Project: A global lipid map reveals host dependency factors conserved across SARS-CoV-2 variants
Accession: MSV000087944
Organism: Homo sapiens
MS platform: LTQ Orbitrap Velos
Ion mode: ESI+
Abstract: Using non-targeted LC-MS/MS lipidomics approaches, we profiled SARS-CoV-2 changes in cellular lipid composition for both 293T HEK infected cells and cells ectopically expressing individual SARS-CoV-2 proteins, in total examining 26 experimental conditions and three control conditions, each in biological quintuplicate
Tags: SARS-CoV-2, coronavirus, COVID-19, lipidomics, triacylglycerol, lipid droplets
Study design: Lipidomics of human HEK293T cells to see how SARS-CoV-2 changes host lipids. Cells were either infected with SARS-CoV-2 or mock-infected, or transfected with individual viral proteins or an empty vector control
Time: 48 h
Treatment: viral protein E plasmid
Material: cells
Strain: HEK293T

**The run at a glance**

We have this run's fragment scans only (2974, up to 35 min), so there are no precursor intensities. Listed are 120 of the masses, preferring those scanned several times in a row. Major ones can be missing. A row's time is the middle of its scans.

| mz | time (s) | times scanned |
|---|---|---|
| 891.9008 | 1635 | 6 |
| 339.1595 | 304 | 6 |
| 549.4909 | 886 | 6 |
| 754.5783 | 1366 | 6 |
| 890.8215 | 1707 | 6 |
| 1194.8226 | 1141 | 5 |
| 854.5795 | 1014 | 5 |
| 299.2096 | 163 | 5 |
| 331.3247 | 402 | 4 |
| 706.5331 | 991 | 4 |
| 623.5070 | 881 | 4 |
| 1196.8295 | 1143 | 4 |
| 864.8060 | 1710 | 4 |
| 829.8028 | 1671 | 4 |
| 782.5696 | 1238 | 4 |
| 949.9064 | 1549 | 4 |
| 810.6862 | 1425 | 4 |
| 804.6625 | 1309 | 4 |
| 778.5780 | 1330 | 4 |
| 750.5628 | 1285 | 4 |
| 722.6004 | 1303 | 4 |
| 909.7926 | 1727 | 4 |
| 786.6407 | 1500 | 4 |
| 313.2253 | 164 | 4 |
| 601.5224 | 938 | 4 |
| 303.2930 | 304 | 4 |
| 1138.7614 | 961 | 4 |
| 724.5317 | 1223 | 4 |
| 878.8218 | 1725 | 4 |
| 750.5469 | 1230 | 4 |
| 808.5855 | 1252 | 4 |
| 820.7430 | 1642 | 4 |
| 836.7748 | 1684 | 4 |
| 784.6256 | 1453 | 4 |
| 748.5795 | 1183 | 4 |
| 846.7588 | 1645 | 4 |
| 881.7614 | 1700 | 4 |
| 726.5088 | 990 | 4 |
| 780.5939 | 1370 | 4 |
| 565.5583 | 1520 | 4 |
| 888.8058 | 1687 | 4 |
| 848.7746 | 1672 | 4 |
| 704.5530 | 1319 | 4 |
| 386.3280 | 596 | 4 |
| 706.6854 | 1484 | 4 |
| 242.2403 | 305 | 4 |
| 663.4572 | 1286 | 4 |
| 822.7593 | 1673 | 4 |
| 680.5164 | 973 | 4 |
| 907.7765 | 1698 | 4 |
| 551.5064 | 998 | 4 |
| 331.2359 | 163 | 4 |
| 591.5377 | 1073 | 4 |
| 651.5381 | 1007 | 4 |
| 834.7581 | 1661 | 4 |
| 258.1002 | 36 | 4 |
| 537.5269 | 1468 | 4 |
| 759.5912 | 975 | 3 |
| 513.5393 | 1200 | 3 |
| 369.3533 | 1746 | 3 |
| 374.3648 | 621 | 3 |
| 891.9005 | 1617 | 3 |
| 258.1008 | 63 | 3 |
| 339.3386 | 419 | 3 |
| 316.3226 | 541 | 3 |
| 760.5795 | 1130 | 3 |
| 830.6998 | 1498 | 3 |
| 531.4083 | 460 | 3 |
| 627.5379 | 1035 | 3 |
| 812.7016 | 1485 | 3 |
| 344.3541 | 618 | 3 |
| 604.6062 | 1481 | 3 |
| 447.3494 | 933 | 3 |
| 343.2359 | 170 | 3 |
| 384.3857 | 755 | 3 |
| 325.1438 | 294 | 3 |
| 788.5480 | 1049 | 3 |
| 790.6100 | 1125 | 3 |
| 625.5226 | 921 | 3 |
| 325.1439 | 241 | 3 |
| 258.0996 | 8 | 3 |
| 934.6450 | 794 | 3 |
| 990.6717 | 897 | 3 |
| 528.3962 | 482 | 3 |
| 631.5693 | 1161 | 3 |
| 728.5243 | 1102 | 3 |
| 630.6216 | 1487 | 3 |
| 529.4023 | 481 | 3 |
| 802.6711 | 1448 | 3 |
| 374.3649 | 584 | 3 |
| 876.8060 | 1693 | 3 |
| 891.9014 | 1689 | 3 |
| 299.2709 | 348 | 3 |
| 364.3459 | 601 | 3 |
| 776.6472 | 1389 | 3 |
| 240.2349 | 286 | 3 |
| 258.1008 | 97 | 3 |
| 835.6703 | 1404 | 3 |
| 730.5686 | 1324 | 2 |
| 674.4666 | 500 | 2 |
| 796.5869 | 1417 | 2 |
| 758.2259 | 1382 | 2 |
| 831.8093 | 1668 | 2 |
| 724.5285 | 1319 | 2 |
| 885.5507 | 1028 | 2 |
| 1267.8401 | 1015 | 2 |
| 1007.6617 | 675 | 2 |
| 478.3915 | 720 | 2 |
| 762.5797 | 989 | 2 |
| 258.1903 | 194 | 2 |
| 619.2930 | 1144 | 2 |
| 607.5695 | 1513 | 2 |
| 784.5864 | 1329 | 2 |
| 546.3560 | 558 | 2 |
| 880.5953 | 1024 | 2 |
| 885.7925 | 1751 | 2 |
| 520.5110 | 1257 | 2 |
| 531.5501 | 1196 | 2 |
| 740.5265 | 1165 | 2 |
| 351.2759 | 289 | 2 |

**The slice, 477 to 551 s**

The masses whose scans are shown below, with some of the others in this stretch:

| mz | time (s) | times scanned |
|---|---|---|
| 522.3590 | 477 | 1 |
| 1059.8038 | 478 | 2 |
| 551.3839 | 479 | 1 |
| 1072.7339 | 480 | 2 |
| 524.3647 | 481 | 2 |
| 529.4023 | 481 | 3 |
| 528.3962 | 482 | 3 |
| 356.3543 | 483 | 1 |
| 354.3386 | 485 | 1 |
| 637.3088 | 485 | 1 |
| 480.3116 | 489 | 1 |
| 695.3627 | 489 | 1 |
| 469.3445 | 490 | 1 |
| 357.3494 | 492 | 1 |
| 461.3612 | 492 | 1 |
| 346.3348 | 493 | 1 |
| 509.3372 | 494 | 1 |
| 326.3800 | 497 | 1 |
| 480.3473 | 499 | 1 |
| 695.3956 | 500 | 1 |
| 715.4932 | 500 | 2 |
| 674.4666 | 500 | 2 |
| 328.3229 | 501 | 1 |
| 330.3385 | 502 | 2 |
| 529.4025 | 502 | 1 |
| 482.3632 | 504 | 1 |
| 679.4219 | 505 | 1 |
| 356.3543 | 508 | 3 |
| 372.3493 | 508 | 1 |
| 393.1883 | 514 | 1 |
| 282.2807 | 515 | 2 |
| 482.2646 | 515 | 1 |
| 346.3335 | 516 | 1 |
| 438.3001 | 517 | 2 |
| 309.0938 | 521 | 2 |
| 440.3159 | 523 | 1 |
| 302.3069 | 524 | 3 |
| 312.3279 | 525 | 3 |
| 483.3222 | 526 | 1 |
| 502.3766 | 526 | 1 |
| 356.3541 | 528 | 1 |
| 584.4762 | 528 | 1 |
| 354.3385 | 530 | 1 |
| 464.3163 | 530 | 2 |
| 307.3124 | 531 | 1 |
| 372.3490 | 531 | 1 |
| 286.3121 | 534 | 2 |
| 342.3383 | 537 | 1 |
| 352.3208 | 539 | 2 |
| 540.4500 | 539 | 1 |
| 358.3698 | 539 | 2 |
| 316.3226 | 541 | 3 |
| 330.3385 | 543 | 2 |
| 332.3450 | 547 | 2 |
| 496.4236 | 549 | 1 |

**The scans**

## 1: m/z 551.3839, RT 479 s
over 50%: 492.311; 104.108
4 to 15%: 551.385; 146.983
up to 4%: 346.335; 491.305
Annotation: Mass differences fit C3H9N to 492.311. Small ions: 104.108 C5H14NO+. Formula: undetermined. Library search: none.

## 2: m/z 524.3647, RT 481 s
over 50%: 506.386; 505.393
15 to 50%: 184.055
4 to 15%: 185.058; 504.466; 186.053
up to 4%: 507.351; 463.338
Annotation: The ion is C26H53NO7P+. The selected precursor is its M+2 isotope peak.

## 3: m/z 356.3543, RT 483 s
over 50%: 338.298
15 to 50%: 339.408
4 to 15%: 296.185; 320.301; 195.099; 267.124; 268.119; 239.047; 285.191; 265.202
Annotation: Tentative composition C22H46NO2+. Some main peaks are unassigned, so the spectrum may be mixed.

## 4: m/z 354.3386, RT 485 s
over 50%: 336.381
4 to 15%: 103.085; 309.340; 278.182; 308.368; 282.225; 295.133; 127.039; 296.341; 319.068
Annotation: Tentative composition C22H44NO2+. Some main peaks are unassigned, so the spectrum may be mixed.

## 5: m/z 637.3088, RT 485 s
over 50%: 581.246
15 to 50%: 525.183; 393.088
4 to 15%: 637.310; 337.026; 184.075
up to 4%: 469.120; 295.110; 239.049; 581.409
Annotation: Mass differences fit C4H8 to 581.246. Formula candidates: C28H46N4NaO11+ 0.33. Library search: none.

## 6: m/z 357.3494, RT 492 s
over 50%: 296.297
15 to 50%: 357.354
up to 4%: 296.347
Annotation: C21H45N2O2+; most likely C21H44N2O2 as [M+H]+. No structure assigned. A better scan would help confirm this.
Peak formulas, by exact mass: 296.297 C19H38NO+ loss of C2H7NO | 357.354 C21H45N2O2+ (precursor)
Ranked candidates for C21H44N2O2 [M+H]+: 0.45 3-(hexadecanoylamino)-N,N-dimethylpropan-1-amine oxide, CCCCCCCCCCCCCCCC(=O)NCCC[N+](C)(C)[O-] | 0.55 something else

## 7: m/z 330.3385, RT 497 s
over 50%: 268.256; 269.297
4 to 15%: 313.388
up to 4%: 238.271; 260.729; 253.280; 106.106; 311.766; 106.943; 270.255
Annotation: Tentative composition C20H44NO2+. Some main peaks are unassigned, so the spectrum may be mixed.

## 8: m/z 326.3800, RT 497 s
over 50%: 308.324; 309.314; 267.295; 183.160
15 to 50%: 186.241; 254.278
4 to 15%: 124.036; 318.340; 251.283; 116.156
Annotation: Tentative composition C22H48N+. Some main peaks are unassigned, so the spectrum may be mixed.

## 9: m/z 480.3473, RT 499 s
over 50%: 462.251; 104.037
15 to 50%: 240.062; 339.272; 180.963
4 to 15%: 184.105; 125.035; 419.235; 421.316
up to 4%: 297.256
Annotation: The ion is C24H51NO6P+. A better scan would help confirm this. Some main peaks are unassigned, so the spectrum may be mixed.

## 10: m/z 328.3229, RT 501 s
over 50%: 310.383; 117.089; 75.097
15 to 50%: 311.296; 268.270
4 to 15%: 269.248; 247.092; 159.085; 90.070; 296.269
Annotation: Tentative composition C20H42NO2+. Some main peaks are unassigned, so the spectrum may be mixed.

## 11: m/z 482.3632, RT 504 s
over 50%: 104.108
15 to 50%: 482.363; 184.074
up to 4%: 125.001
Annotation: Probably LPC O-16:0, C24H52NO6P, as [M+H]+.
Peak formulas, by exact mass: 104.108 C5H14NO+ | 184.074 C5H15NO4P+ | 482.363 C24H53NO6P+ (precursor)

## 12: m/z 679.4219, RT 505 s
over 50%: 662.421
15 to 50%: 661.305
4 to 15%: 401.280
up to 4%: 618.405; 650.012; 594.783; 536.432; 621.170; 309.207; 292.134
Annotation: Tentative composition C39H60NaO8+.
Peak formulas, by exact mass: 662.421 C39H59NaO7+•
Ranked candidates for C39H60O8 [M+Na]+: 0.38 C=CC=CCCC1OC2CCC3(C)OC4C(O)CC5(C)OC(CCC=C(C)C(C)=CC=O)C(C)CC5OC4CC3OC2CCC1(C)O | 0.62 something else

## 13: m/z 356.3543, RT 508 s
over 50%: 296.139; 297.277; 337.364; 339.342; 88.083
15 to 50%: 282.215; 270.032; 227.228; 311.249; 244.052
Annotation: Tentative composition C22H46NO2+. Some main peaks are unassigned, so the spectrum may be mixed.

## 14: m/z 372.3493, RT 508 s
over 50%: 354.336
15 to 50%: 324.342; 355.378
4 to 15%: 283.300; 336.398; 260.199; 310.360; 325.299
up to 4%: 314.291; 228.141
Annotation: Tentative composition C22H46NO3+.

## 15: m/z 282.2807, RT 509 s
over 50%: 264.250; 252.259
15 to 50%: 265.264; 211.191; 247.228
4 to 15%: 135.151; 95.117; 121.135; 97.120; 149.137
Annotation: Tentative composition C18H36NO+. Some main peaks are unassigned, so the spectrum may be mixed.

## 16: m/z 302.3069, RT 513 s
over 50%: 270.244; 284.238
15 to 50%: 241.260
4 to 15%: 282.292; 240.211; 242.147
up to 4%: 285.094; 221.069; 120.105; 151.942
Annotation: The ion is C18H40NO2+. Some main peaks are unassigned, so the spectrum may be mixed.

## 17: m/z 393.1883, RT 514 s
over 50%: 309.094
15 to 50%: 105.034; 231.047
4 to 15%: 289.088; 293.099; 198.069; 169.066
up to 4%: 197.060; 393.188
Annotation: Formula candidates: C25H26FO3+ 0.66. Assuming C25H26FO3+: fragments: 309.094 C19H14FO3+, 293.099 C19H14FO2+, 289.088 C19H13O3+, 231.047 C13H8FO3+, 169.066 C12H9O+, 105.034 C7H5O+. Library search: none.

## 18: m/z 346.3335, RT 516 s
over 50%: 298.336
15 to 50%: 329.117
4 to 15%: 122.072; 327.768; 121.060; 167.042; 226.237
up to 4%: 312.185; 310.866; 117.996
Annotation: Tentative composition C20H44NO3+. Some main peaks are unassigned, so the spectrum may be mixed.

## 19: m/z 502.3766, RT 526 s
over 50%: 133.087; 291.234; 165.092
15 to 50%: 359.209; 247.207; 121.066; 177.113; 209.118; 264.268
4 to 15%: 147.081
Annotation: Tentatively CCCCCCCCCc1ccc(OCCOCCOCCOCCOCCOCCO)cc1 or a related isomer (C27H48O7, [M+NH4]+).
Peak formulas, by exact mass: 121.066 C8H9O+ | 147.081 C10H11O+ | 165.092 C10H13O2+ | 209.118 C12H17O3+ | 247.207 C17H27O+ | 359.209 C18H31O7+ loss of C9H21N
Ranked candidates for C27H48O7 [M+NH4]+: 0.37 CCCCCCCCCc1ccc(OCCOCCOCCOCCOCCOCCO)cc1 | 0.29 CCCCCCC(C)(C)c1ccc(OCCOCCOCCOCCOCCOCCO)cc1 | 0.04 CCC(C)CCC(CC)c1ccc(OCCOCCOCCOCCOCCOCCO)cc1 | 0.30 something else

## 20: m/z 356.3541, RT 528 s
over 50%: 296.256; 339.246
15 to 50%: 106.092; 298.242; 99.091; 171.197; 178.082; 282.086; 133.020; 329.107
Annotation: Tentative composition C22H46NO2+. Some main peaks are unassigned, so the spectrum may be mixed.

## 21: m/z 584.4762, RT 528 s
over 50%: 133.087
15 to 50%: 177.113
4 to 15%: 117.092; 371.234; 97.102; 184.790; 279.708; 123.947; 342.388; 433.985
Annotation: Tentatively CCCCCCCCCCCCCCOCCOCCOCCOCCOCCOCCOCCOCCO or a related isomer (C30H62O9, [M+NH4]+).
Peak formulas, by exact mass: 97.102 C7H13+ | 117.092 C6H13O2+ | 133.087 C6H13O3+ | 177.113 C8H17O4+

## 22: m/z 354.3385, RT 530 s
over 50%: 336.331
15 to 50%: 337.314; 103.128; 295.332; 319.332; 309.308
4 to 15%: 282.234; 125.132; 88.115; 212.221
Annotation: Tentative composition C22H44NO2+.

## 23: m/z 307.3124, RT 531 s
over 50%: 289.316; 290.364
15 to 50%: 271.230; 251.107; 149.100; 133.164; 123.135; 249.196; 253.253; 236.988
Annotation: Tentative composition C20H39N2+. A better scan would help confirm this. Some main peaks are unassigned, so the spectrum may be mixed.

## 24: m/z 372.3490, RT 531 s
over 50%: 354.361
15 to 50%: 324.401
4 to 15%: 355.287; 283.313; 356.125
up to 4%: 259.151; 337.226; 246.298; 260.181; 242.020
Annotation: Tentative composition C22H46NO3+. Some main peaks are unassigned, so the spectrum may be mixed.

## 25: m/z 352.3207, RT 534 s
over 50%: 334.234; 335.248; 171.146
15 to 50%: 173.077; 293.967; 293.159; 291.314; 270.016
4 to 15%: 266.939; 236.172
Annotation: Tentative composition C20H43NNaO2+. This ion alone may not settle the call. Some main peaks are unassigned, so the spectrum may be mixed.

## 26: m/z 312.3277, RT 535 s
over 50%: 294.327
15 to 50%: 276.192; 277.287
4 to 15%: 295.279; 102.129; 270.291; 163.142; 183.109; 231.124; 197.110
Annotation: Tentative composition C20H42NO+. A better scan would help confirm this. Some main peaks are unassigned, so the spectrum may be mixed.

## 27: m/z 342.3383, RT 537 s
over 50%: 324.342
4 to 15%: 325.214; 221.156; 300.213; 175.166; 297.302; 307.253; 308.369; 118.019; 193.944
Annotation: Tentative composition C21H44NO2+. Some main peaks are unassigned, so the spectrum may be mixed.

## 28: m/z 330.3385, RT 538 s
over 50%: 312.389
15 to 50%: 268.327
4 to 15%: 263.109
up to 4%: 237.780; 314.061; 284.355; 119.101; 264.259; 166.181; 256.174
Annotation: Tentative composition C20H44NO2+. Some main peaks are unassigned, so the spectrum may be mixed.

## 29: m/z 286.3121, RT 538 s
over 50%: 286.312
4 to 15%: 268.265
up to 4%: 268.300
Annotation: Tentative composition C18H40NO+. A better scan would help confirm this.

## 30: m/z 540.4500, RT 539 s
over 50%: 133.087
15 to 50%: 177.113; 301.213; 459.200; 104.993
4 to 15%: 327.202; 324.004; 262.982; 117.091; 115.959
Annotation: C28H62NO8+; most likely C28H58O8 as [M+NH4]+. No structure assigned. A better scan would help confirm this.
Peak formulas, by exact mass: 117.091 C6H13O2+
Ranked candidates for C28H58O8 [M+NH4]+: 0.25 CCCCCCCCCCCCCCOCCOCCOCCOCCOCCOCCOCCO | 0.75 something else

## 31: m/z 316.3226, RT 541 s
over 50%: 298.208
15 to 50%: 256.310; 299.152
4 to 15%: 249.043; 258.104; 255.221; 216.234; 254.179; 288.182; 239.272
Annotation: Tentative composition C19H42NO2+. Some main peaks are unassigned, so the spectrum may be mixed.

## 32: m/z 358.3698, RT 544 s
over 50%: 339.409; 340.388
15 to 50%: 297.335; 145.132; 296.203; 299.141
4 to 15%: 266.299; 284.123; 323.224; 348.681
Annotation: Tentative composition C22H48NO2+.

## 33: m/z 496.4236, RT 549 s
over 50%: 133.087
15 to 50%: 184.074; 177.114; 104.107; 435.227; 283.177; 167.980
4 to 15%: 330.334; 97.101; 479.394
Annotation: Small ions: 133.087 C6H13O3+, 104.107 C5H14NO+, 97.101 C7H13+. Formula: undetermined. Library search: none.

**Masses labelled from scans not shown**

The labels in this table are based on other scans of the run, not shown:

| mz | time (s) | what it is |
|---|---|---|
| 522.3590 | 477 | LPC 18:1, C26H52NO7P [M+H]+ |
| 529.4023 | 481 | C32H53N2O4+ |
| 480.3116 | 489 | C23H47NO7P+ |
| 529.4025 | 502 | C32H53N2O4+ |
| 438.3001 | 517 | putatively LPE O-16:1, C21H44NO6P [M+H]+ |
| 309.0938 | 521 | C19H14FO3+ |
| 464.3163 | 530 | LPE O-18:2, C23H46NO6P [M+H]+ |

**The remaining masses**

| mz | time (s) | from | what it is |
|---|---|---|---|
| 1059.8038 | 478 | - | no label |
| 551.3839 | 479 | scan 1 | no label |
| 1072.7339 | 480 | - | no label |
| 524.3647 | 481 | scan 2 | perhaps an isotope peak of C26H53NO7P+ |
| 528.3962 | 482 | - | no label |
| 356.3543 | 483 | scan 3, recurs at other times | tentatively C22H46NO2+ (the spectrum may be mixed) (perhaps background, or a peak's tail) |
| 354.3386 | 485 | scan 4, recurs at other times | tentatively C22H44NO2+ (the spectrum may be mixed) (perhaps background, or a peak's tail) |
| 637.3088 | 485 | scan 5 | no label |
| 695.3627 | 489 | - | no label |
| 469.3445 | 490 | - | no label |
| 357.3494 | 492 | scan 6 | probably C21H44N2O2 [M+H]+ |
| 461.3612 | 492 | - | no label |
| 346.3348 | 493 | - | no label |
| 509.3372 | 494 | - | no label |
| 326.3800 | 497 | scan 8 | tentatively C22H48N+ (the spectrum may be mixed) |
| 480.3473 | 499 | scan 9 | probably C24H51NO6P+ (the spectrum may be mixed) |
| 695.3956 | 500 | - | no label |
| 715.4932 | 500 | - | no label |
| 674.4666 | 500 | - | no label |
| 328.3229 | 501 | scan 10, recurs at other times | tentatively C20H42NO2+ (the spectrum may be mixed) (perhaps background, or a peak's tail) |
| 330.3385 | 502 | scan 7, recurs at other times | tentatively C20H44NO2+ (the spectrum may be mixed) (perhaps background, or a peak's tail) |
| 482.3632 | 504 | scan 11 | likely LPC O-16:0, C24H52NO6P [M+H]+ |
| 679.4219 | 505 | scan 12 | tentatively C39H60NaO8+ |
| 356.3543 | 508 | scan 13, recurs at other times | tentatively C22H46NO2+ (the spectrum may be mixed) (perhaps background, or a peak's tail) |
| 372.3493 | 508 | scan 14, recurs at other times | tentatively C22H46NO3+ (perhaps background, or a peak's tail) |
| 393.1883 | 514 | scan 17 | no label |
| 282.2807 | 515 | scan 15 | tentatively C18H36NO+ (the spectrum may be mixed) |
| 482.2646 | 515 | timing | probably [M+2Na-H]+ of the molecule that gives 438.3001 (putatively LPE O-16:1) |
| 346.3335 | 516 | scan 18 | tentatively C20H44NO3+ (the spectrum may be mixed) |
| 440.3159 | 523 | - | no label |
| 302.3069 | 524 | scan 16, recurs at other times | probably C18H40NO2+ (the spectrum may be mixed) (perhaps background, or a peak's tail) |
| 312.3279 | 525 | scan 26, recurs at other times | tentatively C20H42NO+ (the spectrum may be mixed) (perhaps background, or a peak's tail) |
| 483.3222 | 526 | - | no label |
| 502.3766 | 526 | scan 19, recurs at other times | tentatively CCCCCCCCCc1ccc(OCCOCCOCCOCCOCCOCCO)cc1 or an isomer, C27H48O7 [M+NH4]+, usually a lab contaminant (perhaps background, or a peak's tail) |
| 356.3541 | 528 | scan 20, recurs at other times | tentatively C22H46NO2+ (the spectrum may be mixed) (perhaps background, or a peak's tail) |
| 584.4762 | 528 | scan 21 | tentatively CCCCCCCCCCCCCCOCCOCCOCCOCCOCCOCCOCCOCCO or an isomer, C30H62O9 [M+NH4]+, usually a lab contaminant |
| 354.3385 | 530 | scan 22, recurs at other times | tentatively C22H44NO2+ (perhaps background, or a peak's tail) |
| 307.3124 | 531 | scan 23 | tentatively C20H39N2+ (the spectrum may be mixed) |
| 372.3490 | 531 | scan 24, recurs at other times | tentatively C22H46NO3+ (the spectrum may be mixed) (perhaps background, or a peak's tail) |
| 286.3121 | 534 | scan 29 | tentatively C18H40NO+ |
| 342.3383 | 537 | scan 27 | tentatively C21H44NO2+ (the spectrum may be mixed) |
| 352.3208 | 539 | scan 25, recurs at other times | tentatively C20H43NNaO2+ (the spectrum may be mixed) (perhaps background, or a peak's tail) |
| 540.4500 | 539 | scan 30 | probably C28H58O8 [M+NH4]+ |
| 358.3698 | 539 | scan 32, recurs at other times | tentatively C22H48NO2+ (perhaps background, or a peak's tail) |
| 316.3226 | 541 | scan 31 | tentatively C19H42NO2+ (the spectrum may be mixed) |
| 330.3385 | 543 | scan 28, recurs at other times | tentatively C20H44NO2+ (the spectrum may be mixed) (perhaps background, or a peak's tail) |
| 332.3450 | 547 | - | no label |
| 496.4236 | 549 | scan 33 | no label |

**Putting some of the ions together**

- At 517 s, 2 masses probably come from one molecule, putatively LPE O-16:1 (C21H44NO6P): 438.3001 [M+H]+ and 482.2646 [M+2Na-H]+.